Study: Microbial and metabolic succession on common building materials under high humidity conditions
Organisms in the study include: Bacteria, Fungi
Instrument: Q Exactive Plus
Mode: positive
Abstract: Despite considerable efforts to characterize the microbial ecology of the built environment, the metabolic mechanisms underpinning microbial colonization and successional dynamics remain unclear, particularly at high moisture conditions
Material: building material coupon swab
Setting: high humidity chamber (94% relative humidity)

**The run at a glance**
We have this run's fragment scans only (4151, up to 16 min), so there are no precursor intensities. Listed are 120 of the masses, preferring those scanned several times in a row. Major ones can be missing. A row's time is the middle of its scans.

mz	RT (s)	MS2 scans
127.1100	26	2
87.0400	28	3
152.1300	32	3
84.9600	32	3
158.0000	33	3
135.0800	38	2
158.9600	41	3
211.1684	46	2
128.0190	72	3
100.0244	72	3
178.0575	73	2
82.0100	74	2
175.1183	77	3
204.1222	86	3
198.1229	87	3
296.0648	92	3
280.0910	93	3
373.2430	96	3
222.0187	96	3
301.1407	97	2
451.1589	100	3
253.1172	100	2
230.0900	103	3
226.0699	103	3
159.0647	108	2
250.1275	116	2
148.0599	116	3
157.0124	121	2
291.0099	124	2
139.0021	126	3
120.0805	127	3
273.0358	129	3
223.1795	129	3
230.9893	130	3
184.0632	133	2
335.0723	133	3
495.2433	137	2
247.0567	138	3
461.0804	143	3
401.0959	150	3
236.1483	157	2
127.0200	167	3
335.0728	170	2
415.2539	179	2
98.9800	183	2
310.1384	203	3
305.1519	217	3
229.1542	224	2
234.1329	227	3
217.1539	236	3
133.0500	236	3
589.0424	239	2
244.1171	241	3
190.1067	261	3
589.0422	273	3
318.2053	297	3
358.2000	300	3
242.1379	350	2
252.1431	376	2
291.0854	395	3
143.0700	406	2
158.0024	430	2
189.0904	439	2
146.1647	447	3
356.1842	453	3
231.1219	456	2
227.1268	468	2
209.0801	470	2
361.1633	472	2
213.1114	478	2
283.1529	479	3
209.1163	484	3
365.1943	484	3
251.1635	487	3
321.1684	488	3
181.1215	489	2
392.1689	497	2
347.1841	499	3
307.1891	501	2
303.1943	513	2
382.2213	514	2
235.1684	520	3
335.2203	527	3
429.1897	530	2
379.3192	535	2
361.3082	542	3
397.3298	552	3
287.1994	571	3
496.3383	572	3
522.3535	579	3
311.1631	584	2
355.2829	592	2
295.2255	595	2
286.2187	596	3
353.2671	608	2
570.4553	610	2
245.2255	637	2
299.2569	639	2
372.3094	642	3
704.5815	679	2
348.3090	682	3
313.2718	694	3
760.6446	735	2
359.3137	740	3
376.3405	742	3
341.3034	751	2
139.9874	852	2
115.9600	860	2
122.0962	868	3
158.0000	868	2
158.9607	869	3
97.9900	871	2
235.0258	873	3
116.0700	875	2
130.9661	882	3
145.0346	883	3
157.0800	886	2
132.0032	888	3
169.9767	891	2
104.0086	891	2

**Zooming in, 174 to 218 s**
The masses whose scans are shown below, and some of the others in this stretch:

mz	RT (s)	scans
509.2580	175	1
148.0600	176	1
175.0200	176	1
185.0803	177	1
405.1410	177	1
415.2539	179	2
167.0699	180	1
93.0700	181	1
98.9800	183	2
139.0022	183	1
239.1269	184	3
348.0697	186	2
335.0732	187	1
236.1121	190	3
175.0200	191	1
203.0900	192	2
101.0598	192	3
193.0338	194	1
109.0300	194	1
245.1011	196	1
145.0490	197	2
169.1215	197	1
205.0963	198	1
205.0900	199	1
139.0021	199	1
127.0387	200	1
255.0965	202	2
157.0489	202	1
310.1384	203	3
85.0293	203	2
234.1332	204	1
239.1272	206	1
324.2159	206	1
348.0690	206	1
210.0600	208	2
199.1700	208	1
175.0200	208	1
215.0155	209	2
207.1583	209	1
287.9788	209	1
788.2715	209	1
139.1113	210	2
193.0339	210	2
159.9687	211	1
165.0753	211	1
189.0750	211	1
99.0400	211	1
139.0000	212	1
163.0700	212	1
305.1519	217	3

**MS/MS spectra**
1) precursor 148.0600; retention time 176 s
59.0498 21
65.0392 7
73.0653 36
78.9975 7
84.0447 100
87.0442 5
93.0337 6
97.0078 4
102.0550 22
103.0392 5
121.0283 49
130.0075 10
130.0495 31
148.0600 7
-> Ion formula C5H10NO4+; adduct and structure open. Class: Carboxylic acids and derivatives.
Fragment ions:
  59.0498 = C3H7O+ (C2H3NO3 lost)
  73.0653 = C4H9O+ (CHNO3 lost)
  84.0447 = C4H6NO+ (CH2O2 + H2O lost)
  87.0442 = C4H7O2+ (CH3NO2 lost)
  102.0550 = C4H8NO2+ (CH2O2 lost)
  103.0392 = C4H7O3+ (CH3NO lost)
  130.0495 = C5H8NO3+ (H2O lost)
  148.0600 = C5H10NO4+ (precursor)

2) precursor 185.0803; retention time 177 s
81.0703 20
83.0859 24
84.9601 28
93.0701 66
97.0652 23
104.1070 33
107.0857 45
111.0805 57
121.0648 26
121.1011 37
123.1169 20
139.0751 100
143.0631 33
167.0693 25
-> Ion formula C9H13O4+; adduct and structure open. Possibly formed in the source.
Fragment ions:
  81.0703 = C6H9+ (C3H4O4 lost)
  83.0859 = C6H11+ (C3H2O4 lost)
  93.0701 = C7H9+ (C2H4O4 lost)
  97.0652 = C6H9O+ (C3H4O3 lost)
  107.0857 = C8H11+ (CH2O4 lost)
  111.0805 = C7H11O+ (C2H2O3 lost)
  121.0648 = C8H9O+ (CH2O2 + H2O lost)
  139.0751 = C8H11O2+ (CH2O2 lost)
  167.0693 = C9H11O3+ (H2O lost)

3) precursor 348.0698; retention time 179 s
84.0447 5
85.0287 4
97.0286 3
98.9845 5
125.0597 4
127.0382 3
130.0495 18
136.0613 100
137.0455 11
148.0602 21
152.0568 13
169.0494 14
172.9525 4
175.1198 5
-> Ion C10H15N5O7P+, likely [M+H]+ of C10H14N5O7P; structure open. Class: Purine nucleotides.
Fragment ions:
  84.0447 = C4H6NO+
  130.0495 = C5H8NO3+
  137.0455 = C5H5N4O+
  148.0602 = C5H10NO4+
  152.0568 = C5H6N5O+ (C5H9O6P lost)
Ranked candidates for C10H14N5O7P [M+H]+:
  adenosine 5'-monophosphate, Nc1ncnc2c1ncn2C1OC(COP(=O)(O)O)C(O)C1O 16%
  3'-AMP, Nc1ncnc2c1ncn2C1OC(CO)C(OP(=O)(O)O)C1O 9%
  2'-Adenylic acid, Nc1ncnc2c1ncn2C1OC(CO)C(O)C1OP(=O)(O)O 9%
  not listed 66%

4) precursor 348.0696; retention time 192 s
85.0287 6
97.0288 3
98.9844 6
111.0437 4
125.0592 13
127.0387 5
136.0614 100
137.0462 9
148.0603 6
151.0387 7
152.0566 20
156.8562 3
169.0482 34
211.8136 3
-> Ion C10H15N5O7P+, likely [M+H]+ of C10H14N5O7P; structure open. Class: Purine nucleotides.
Fragment ions:
  85.0287 = C4H5O2+
  98.9844 = H4O4P+
  111.0437 = C6H7O2+
  127.0387 = C6H7O3+
  136.0614 = C5H6N5+
  137.0462 = C5H5N4O+
  148.0603 = C5H10NO4+
  152.0566 = C5H6N5O+ (C5H9O6P lost)
Ranked candidates for C10H14N5O7P [M+H]+:
  adenosine 5'-monophosphate, Nc1ncnc2c1ncn2C1OC(COP(=O)(O)O)C(O)C1O 16%
  3'-AMP, Nc1ncnc2c1ncn2C1OC(CO)C(OP(=O)(O)O)C1O 9%
  2'-Adenylic acid, Nc1ncnc2c1ncn2C1OC(CO)C(O)C1OP(=O)(O)O 9%
  not listed 66%

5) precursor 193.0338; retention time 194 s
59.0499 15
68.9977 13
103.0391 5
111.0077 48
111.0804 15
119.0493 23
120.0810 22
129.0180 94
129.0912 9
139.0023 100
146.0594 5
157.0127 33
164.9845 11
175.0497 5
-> Formula C6H8O7, ion [M+H]+. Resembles Citric acid (O=C(O)CC(O)(CC(=O)O)C(=O)O) but not peak for peak; possibly an isomer. Compound class: Organic acids and derivatives > Carboxylic acids and derivatives.
Fragment ions:
  68.9977 = C3HO2+ (C3H8O5 lost)
  111.0077 = C5H3O3+
  129.0180 = C5H5O4+ (CH2O2 + H2O lost)
  157.0127 = C6H5O5+ (2 H2O lost)

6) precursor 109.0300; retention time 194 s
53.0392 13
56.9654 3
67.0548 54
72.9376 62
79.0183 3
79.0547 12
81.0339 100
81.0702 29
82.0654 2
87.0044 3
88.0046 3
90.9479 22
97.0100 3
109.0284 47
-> Ion C6H5O2+, likely [M+H]+ of C6H4O2; structure open.

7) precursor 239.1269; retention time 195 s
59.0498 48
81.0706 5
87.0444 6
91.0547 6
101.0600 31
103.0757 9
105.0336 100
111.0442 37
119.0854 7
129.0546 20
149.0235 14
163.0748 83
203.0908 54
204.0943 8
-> Ion C13H19O4+, likely [M+H]+ of C13H18O4; structure open.
Fragment ions:
  59.0498 = C3H7O+ (C10H12O3 lost)
  81.0706 = C6H9+ (C7H10O4 lost)
  87.0444 = C4H7O2+ (C9H12O2 lost)
  91.0547 = C7H7+ (C6H12O4 lost)
  101.0600 = C5H9O2+ (C8H10O2 lost)
  103.0757 = C5H11O2+ (C8H8O2 lost)
  105.0336 = C7H5O+ (C6H14O3 lost)
  111.0442 = C6H7O2+ (C7H12O2 lost)
  119.0854 = C9H11+ (C4H8O4 lost)
  129.0546 = C6H9O3+ (C7H10O lost)
  163.0748 = C10H11O2+ (C3H8O2 lost)
Ranked candidates for C13H18O4 [M+H]+:
  2-[2-(2-methoxyethoxy)ethoxy]-1-phenylethanone, COCCOCCOCC(=O)c1ccccc1 14%
  1-(2-hydroxypropoxy)propan-2-yl benzoate, CC(O)COCC(C)OC(=O)c1ccccc1 9%
  not listed 77%

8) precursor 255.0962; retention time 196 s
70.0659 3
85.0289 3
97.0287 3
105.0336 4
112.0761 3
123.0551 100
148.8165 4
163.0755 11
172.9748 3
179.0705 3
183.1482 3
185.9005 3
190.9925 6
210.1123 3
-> [M]+ of C11H15N2O5, probably Nicotinamide riboside, NC(=O)c1ccc[n+](C2OC(CO)C(O)C2O)c1.
Fragment ions:
  123.0551 = C6H7N2O+ (C5H8O4 lost)
  163.0755 = C10H11O2+ (CH4N2O3 lost)
Ranked candidates:
  Nicotinamide riboside, NC(=O)c1ccc[n+](C2OC(CO)C(O)C2O)c1 as [M]+ 82%
  O=C(NC1OC(CO)C(O)C1O)c1ccccn1 as [M+H]+ 3%
  O=C(NC1OC(CO)C(O)C1O)c1ccncc1 as [M+H]+ 3%
  not listed 12%

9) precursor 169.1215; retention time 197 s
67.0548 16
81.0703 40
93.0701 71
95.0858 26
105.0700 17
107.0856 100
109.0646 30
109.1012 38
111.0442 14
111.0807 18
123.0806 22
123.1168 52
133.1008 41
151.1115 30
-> Ion C10H17O2+, likely [M+H]+ of C10H16O2; structure open.
Fragment ions:
  67.0548 = C5H7+ (C5H10O2 lost)
  81.0703 = C6H9+ (C4H8O2 lost)
  93.0701 = C7H9+ (C3H8O2 lost)
  95.0858 = C7H11+ (C3H6O2 lost)
  105.0700 = C8H9+
  107.0856 = C8H11+ (C2H6O2 lost)
  109.0646 = C7H9O+ (C3H8O lost)
  109.1012 = C8H13+ (C2H4O2 lost)
  111.0442 = C6H7O2+ (C4H10 lost)
  111.0807 = C7H11O+ (C3H6O lost)
  123.0806 = C8H11O+ (C2H6O lost)
  123.1168 = C9H15+ (CH2O2 lost)
  133.1008 = C10H13+ (2 H2O lost)
  151.1115 = C10H15O+ (H2O lost)

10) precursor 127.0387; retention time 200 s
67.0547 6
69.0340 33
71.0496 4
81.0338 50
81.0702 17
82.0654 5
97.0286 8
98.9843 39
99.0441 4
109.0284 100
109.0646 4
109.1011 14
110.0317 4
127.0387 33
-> Ion formula C6H7O3+; adduct and structure open.
Fragment ions:
  69.0340 = C4H5O+ (C2H2O2 lost)
  81.0338 = C5H5O+ (CH2O2 lost)
  97.0286 = C5H5O2+ (CH2O lost)
  109.0284 = C6H5O2+ (H2O lost)
  127.0387 = C6H7O3+ (precursor)

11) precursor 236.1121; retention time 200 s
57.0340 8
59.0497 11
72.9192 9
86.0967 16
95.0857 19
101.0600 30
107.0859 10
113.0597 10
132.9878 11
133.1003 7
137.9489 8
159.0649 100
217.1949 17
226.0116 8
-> Ion formula C9H18NO6+; adduct and structure open.
Fragment ions:
  57.0340 = C3H5O+ (C6H13NO5 lost)
  59.0497 = C3H7O+ (C6H11NO5 lost)
  95.0857 = C7H11+ (C2H7NO6 lost)
  101.0600 = C5H9O2+ (C4H9NO4 lost)
  107.0859 = C8H11+
  113.0597 = C6H9O2+ (C3H9NO4 lost)
  159.0649 = C7H11O4+ (C2H7NO2 lost)
Ranked candidates for C9H14O6 [M+NH4]+:
  triacetin, CC(=O)OCC(COC(C)=O)OC(C)=O 39%
  not listed 61%

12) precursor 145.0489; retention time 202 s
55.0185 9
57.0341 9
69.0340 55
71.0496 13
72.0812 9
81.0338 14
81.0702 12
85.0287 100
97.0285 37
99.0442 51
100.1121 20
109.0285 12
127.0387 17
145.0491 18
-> Ion formula C6H9O4+; adduct and structure open.
Fragment ions:
  55.0185 = C3H3O+ (C3H6O3 lost)
  57.0341 = C3H5O+ (C3H4O3 lost)
  69.0340 = C4H5O+ (C2H4O3 lost)
  71.0496 = C4H7O+ (C2H2O3 lost)
  81.0338 = C5H5O+ (CH2O2 + H2O lost)
  85.0287 = C4H5O2+ (C2H4O2 lost)
  97.0285 = C5H5O2+ (CH4O2 lost)
  99.0442 = C5H7O2+ (CH2O2 lost)
  109.0285 = C6H5O2+ (2 H2O lost)
  127.0387 = C6H7O3+ (H2O lost)
  145.0491 = C6H9O4+ (precursor)

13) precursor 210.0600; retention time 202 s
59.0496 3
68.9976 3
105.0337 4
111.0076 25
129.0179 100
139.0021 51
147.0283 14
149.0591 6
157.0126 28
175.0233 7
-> [M+NH4]+, C6H8O7, O=C(O)CC(O)(CC(=O)O)C(=O)O, Citric acid [level 2]. Belongs to Organic acids and derivatives / Carboxylic acids and derivatives.
Fragment ions:
  68.9976 = C3HO2+
  111.0076 = C5H3O3+
  129.0179 = C5H5O4+
  147.0283 = C5H7O5+ (CH5NO2 lost)
  157.0126 = C6H5O5+ (2 H2O + NH3 lost)
  175.0233 = C6H7O6+ (H2O + NH3 lost)

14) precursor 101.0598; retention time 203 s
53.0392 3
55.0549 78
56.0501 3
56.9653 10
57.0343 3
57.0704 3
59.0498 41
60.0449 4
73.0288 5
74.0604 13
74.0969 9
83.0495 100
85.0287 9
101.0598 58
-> Ion C5H9O2+, likely [M+H]+ of C5H8O2; structure open.
Fragment ions:
  55.0549 = C4H7+ (CH2O2 lost)
  59.0498 = C3H7O+ (C2H2O lost)
  73.0288 = C3H5O2+ (C2H4 lost)
  83.0495 = C5H7O+ (H2O lost)
  85.0287 = C4H5O2+ (CH4 lost)
  101.0598 = C5H9O2+ (precursor)
Ranked candidates for C5H8O2 [M+H]+:
  Acetylacetone, CC(=O)CC(C)=O 19%
  4-Oxopentanal, CC(=O)CCC=O 10%
  Glutaraldehyde, O=CCCCC=O 9%
  not listed 62%

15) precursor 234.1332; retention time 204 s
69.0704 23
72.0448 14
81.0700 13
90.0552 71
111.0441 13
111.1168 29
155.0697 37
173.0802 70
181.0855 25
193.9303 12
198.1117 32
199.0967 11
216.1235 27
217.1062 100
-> Ion C10H20NO5+, likely [M+H]+ of C10H19NO5; structure open.
Fragment ions:
  69.0704 = C5H9+ (C5H11NO5 lost)
  72.0448 = C3H6NO+ (C7H14O4 lost)
  81.0700 = C6H9+ (C4H11NO5 lost)
  90.0552 = C3H8NO2+ (C7H12O3 lost)
  111.0441 = C6H7O2+
  111.1168 = C8H15+ (C2H5NO5 lost)
  155.0697 = C8H11O3+
  173.0802 = C8H13O4+ (C2H7NO lost)
  181.0855 = C10H13O3+ (2 H2O + NH3 lost)
  198.1117 = C10H16NO3+ (2 H2O lost)
  199.0967 = C10H15O4+ (H2O + NH3 lost)
  216.1235 = C10H18NO4+ (H2O lost)
  217.1062 = C10H17O5+ (NH3 lost)

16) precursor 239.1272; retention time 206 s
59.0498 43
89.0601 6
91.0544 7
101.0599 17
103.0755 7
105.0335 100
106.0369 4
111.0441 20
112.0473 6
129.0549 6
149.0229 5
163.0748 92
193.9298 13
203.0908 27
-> Ion C13H19O4+, likely [M+H]+ of C13H18O4; structure open.
Fragment ions:
  59.0498 = C3H7O+ (C10H12O3 lost)
  89.0601 = C4H9O2+ (C9H10O2 lost)
  91.0544 = C7H7+ (C6H12O4 lost)
  101.0599 = C5H9O2+ (C8H10O2 lost)
  103.0755 = C5H11O2+ (C8H8O2 lost)
  105.0335 = C7H5O+ (C6H14O3 lost)
  111.0441 = C6H7O2+ (C7H12O2 lost)
  129.0549 = C6H9O3+ (C7H10O lost)
  163.0748 = C10H11O2+ (C3H8O2 lost)
Ranked candidates for C13H18O4 [M+H]+:
  2-[2-(2-methoxyethoxy)ethoxy]-1-phenylethanone, COCCOCCOCC(=O)c1ccccc1 14%
  1-(2-hydroxypropoxy)propan-2-yl benzoate, CC(O)COCC(C)OC(=O)c1ccccc1 9%
  not listed 77%

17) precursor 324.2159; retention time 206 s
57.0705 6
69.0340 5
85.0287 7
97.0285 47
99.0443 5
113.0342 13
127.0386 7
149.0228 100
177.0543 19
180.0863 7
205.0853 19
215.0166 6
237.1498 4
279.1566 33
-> Likely Dipentyl phthalate, CCCCCOC(=O)c1ccccc1C(=O)OCCCCC or a close isomer (C18H26O4, [M+NH4]+). Class: Benzene and substituted derivatives.
Fragment ions:
  57.0705 = C4H9+
  69.0340 = C4H5O+
  85.0287 = C4H5O2+
  97.0285 = C5H5O2+
  99.0443 = C5H7O2+
  127.0386 = C6H7O3+ (C12H23NO lost)
  149.0228 = C8H5O3+
  177.0543 = C10H9O3+
Ranked candidates for C18H26O4 [M+NH4]+:
  Dipentyl phthalate, CCCCCOC(=O)c1ccccc1C(=O)OCCCCC 28%
  Decyl hydrogen phthalate, CCCCCCCCCCOC(=O)c1ccccc1C(=O)O 3%
  not listed 69%

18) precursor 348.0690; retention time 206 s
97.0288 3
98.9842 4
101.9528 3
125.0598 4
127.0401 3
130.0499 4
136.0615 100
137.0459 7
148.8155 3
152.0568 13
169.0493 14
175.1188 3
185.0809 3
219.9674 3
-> Ion C10H15N5O7P+, likely [M+H]+ of C10H14N5O7P; structure open. Class: Purine nucleotides.
Fragment ions:
  98.9842 = H4O4P+
  130.0499 = C5H8NO3+
  136.0615 = C5H6N5+
  137.0459 = C5H5N4O+
  152.0568 = C5H6N5O+ (C5H9O6P lost)
Ranked candidates for C10H14N5O7P [M+H]+:
  adenosine 5'-monophosphate, Nc1ncnc2c1ncn2C1OC(COP(=O)(O)O)C(O)C1O 16%
  3'-AMP, Nc1ncnc2c1ncn2C1OC(CO)C(OP(=O)(O)O)C1O 9%
  2'-Adenylic acid, Nc1ncnc2c1ncn2C1OC(CO)C(O)C1OP(=O)(O)O 9%
  not listed 66%

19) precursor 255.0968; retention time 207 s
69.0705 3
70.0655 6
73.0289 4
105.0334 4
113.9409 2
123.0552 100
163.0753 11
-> Ion formula C11H15N2O5+; adduct and structure open.
Fragment ions:
  70.0655 = C4H8N+ (C7H7NO5 lost)
  123.0552 = C6H7N2O+ (C5H8O4 lost)
  163.0753 = C10H11O2+ (CH4N2O3 lost)

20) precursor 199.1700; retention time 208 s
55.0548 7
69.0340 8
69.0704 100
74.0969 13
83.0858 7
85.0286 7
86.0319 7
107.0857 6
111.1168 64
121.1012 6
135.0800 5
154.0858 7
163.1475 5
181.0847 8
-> Ion C12H23O2+, likely [M+H]+ of C12H22O2; structure open.
Fragment ions:
  55.0548 = C4H7+ (C8H16O2 lost)
  69.0340 = C4H5O+ (C8H18O lost)
  69.0704 = C5H9+ (C7H14O2 lost)
  83.0858 = C6H11+ (C6H12O2 lost)
  85.0286 = C4H5O2+ (C8H18 lost)
  107.0857 = C8H11+
  111.1168 = C8H15+ (C4H8O2 lost)
  121.1012 = C9H13+
  163.1475 = C12H19+ (2 H2O lost)

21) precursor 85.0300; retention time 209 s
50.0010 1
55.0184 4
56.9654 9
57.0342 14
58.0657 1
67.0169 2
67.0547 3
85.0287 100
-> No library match. No formula scored well. Precursor loses CO to 57.0342. Small ions: 57.0342 C3H5O+, 55.0184 C3H3O+.

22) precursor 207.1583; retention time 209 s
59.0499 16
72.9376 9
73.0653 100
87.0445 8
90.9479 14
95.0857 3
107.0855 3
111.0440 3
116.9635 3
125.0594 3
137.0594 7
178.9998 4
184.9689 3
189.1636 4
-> Ion C10H23O4+, likely [M+H]+ of C10H22O4; structure open. Class: Organooxygen compounds.
Fragment ions:
  59.0499 = C3H7O+ (C7H16O3 lost)
  73.0653 = C4H9O+ (C6H14O3 lost)
  87.0445 = C4H7O2+
Ranked candidates for C10H22O4 [M+H]+:
  COCC(C)OCC(C)OCC(C)O 42%
  2-[2-(2-methoxypropoxy)propoxy]propan-1-ol, COC(C)COC(C)COC(C)CO 8%
  1-[2-(2-methoxypropoxy)propoxy]propan-2-ol, COC(C)COC(C)COCC(C)O 4%
  1-[2-(1-methoxypropan-2-yloxy)propoxy]propan-2-ol, COCC(C)OC(C)COCC(C)O 3%
  1-[1-(2-methoxypropoxy)propan-2-yloxy]propan-2-ol, COC(C)COCC(C)OCC(C)O 3%
  not listed 40%

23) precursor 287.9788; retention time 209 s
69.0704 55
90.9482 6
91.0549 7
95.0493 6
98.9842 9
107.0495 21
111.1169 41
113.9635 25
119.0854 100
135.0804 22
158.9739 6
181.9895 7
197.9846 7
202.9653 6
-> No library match. No formula scored well. Small ions: 69.0704 C5H9+.

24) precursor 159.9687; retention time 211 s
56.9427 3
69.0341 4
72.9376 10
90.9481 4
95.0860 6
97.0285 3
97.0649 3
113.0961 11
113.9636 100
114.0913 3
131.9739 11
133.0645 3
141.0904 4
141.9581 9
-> Reads as inorganic or metal-containing ion.

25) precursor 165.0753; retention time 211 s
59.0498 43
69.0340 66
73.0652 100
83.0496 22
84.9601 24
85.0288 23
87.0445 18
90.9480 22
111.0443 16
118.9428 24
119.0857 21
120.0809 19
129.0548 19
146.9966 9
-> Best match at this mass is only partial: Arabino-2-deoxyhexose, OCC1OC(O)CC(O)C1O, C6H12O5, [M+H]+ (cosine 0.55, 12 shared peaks). Formula candidates: C6H13O5+ 0.94. Under C6H13O5+: fragment formulas: 129.0548 C6H9O3+, 111.0443 C6H7O2+, 87.0445 C4H7O2+, 85.0288 C4H5O2+, 83.0496 C5H7O+, 73.0652 C4H9O+, 69.0340 C4H5O+, 59.0498 C3H7O+. Precursor loses 2 H2O to 129.0548, 3 H2O to 111.0443.

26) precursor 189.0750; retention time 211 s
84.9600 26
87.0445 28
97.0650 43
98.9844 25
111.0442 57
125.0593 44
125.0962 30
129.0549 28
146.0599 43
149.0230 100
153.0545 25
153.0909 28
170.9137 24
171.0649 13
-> Ion C8H13O5+, likely [M+H]+ of C8H12O5; structure open.

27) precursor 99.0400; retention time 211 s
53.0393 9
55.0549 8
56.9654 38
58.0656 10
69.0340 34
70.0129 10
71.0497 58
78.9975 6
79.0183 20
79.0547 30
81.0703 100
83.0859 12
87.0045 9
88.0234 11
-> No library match. No formula scored well.

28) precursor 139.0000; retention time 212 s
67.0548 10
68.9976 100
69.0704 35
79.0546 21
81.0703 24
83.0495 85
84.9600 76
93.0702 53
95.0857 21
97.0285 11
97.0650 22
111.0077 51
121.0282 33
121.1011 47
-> Tentative composition C6H3O4+. Some main peaks are unassigned, so the spectrum may be mixed.

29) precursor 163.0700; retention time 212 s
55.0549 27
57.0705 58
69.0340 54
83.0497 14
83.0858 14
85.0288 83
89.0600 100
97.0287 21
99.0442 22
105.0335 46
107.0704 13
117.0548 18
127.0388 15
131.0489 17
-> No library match. Formula candidates: C5H11N2O4+ 0.23. Small ions: 117.0548 C5H9O3+, 107.0704 C4H11O3+, 89.0600 C4H9O2+, 85.0288 C4H5O2+. Commonly read as 89.0600 (polyethylene glycol unit), though other structures fit.

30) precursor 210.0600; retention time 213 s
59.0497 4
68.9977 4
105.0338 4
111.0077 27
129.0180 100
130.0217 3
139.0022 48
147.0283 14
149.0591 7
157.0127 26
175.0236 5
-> Level 2: Citric acid | C6H8O7 | [M+NH4]+ | O=C(O)CC(O)(CC(=O)O)C(=O)O. Compound class: Organic acids and derivatives > Carboxylic acids and derivatives.
Fragment ions:
  68.9977 = C3HO2+
  111.0077 = C5H3O3+
  129.0180 = C5H5O4+
  147.0283 = C5H7O5+ (CH5NO2 lost)
  157.0127 = C6H5O5+ (2 H2O + NH3 lost)
  175.0236 = C6H7O6+ (H2O + NH3 lost)

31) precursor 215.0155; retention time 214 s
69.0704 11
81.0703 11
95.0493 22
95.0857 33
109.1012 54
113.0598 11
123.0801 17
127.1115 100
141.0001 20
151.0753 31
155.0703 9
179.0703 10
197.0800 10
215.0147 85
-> Ion formula C6H8NaO7+; adduct and structure open. This ion alone may not settle the call. Some main peaks are unassigned, so the spectrum may be mixed.

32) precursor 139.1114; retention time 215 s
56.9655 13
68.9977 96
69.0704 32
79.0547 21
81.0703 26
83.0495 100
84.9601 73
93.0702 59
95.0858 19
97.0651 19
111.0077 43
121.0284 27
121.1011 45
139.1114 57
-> Ion C9H15O+, likely [M+H]+ of C9H14O; structure open.
Fragment ions:
  69.0704 = C5H9+ (C4H6O lost)
  79.0547 = C6H7+ (C3H8O lost)
  81.0703 = C6H9+ (C3H6O lost)
  83.0495 = C5H7O+ (C4H8 lost)
  93.0702 = C7H9+ (C2H6O lost)
  95.0858 = C7H11+ (C2H4O lost)
  97.0651 = C6H9O+ (C3H6 lost)
  121.1011 = C9H13+ (H2O lost)
  139.1114 = C9H15O+ (precursor)
Ranked candidates for C9H14O [M+H]+:
  Isophorone, CC1=CC(=O)CC(C)(C)C1 4%
  7-methylocta-1,6-dien-3-one, C=CC(=O)CCC=C(C)C 4%
  Trans,cis-2,6-Nonadienal, CCC=CCCC=CC=O 3%
  not listed 89%

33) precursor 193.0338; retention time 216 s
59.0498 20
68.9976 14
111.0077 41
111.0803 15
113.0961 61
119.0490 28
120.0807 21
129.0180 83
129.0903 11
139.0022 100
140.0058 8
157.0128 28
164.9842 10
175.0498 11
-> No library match. No formula scored well. Precursor loses 2 H2O to 157.0128, 3 H2O to 139.0022, CH2O2 + H2O to 129.0180. Small ions: 59.0498 C3H7O+.

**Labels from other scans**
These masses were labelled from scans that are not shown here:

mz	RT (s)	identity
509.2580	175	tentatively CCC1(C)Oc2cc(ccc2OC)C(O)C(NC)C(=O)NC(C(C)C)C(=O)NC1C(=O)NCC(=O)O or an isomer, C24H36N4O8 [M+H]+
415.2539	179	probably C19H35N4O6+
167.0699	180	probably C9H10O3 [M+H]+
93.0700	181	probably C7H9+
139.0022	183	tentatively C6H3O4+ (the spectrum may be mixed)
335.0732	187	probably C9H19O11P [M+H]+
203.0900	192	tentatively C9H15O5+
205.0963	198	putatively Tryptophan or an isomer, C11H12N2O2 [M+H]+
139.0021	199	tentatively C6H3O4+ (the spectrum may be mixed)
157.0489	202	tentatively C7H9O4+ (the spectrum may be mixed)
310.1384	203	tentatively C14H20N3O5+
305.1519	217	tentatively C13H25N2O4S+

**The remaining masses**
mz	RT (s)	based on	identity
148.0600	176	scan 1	C5H10NO4+
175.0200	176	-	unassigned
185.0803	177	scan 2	C9H13O4+
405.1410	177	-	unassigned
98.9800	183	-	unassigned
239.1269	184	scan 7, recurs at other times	probably C13H18O4 [M+H]+ (perhaps background, or a peak's tail)
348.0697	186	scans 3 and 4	probably C10H14N5O7P [M+H]+
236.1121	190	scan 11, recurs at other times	C9H18NO6+ (perhaps background, or a peak's tail)
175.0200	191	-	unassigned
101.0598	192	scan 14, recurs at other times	probably C5H8O2 [M+H]+ (perhaps background, or a peak's tail)
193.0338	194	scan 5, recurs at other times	tentatively Citric acid or an isomer, C6H8O7 [M+H]+ (perhaps background, or a peak's tail)
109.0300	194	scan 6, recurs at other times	probably C6H4O2 [M+H]+ (perhaps background, or a peak's tail)
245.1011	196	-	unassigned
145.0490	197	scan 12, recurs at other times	C6H9O4+ (perhaps background, or a peak's tail)
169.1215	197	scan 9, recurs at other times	probably C10H16O2 [M+H]+ (perhaps background, or a peak's tail)
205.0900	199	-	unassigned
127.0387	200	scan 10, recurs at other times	C6H7O3+ (perhaps background, or a peak's tail)
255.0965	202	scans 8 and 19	likely Nicotinamide riboside, C11H15N2O5 [M]+
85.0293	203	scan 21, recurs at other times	unassigned (perhaps background, or a peak's tail)
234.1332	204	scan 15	probably C10H19NO5 [M+H]+
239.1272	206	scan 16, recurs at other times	probably C13H18O4 [M+H]+ (perhaps background, or a peak's tail)
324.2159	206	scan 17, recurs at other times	likely Dipentyl phthalate or an isomer, C18H26O4 [M+NH4]+, usually a lab contaminant (perhaps background, or a peak's tail)
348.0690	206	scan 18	probably C10H14N5O7P [M+H]+
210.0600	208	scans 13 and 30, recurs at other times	putatively Citric acid, C6H8O7 [M+NH4]+ (perhaps background, or a peak's tail)
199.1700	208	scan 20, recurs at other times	probably C12H22O2 [M+H]+ (perhaps background, or a peak's tail)
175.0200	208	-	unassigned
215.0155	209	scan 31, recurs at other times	probably C6H8NaO7+ (the spectrum may be mixed) (perhaps background, or a peak's tail)
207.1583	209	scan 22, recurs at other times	probably C10H22O4 [M+H]+ (perhaps background, or a peak's tail)
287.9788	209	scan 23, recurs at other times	unassigned (perhaps background, or a peak's tail)
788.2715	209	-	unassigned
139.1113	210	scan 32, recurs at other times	probably C9H14O [M+H]+ (perhaps background, or a peak's tail)
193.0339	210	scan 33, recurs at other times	unassigned (perhaps background, or a peak's tail)
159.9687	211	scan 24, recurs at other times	probably an inorganic or metal-containing ion (perhaps background, or a peak's tail)
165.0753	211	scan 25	unassigned
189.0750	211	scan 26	probably C8H12O5 [M+H]+
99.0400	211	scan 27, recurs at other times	unassigned (perhaps background, or a peak's tail)
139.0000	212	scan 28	tentatively C6H3O4+ (the spectrum may be mixed)
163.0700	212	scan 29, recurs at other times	unassigned (perhaps background, or a peak's tail)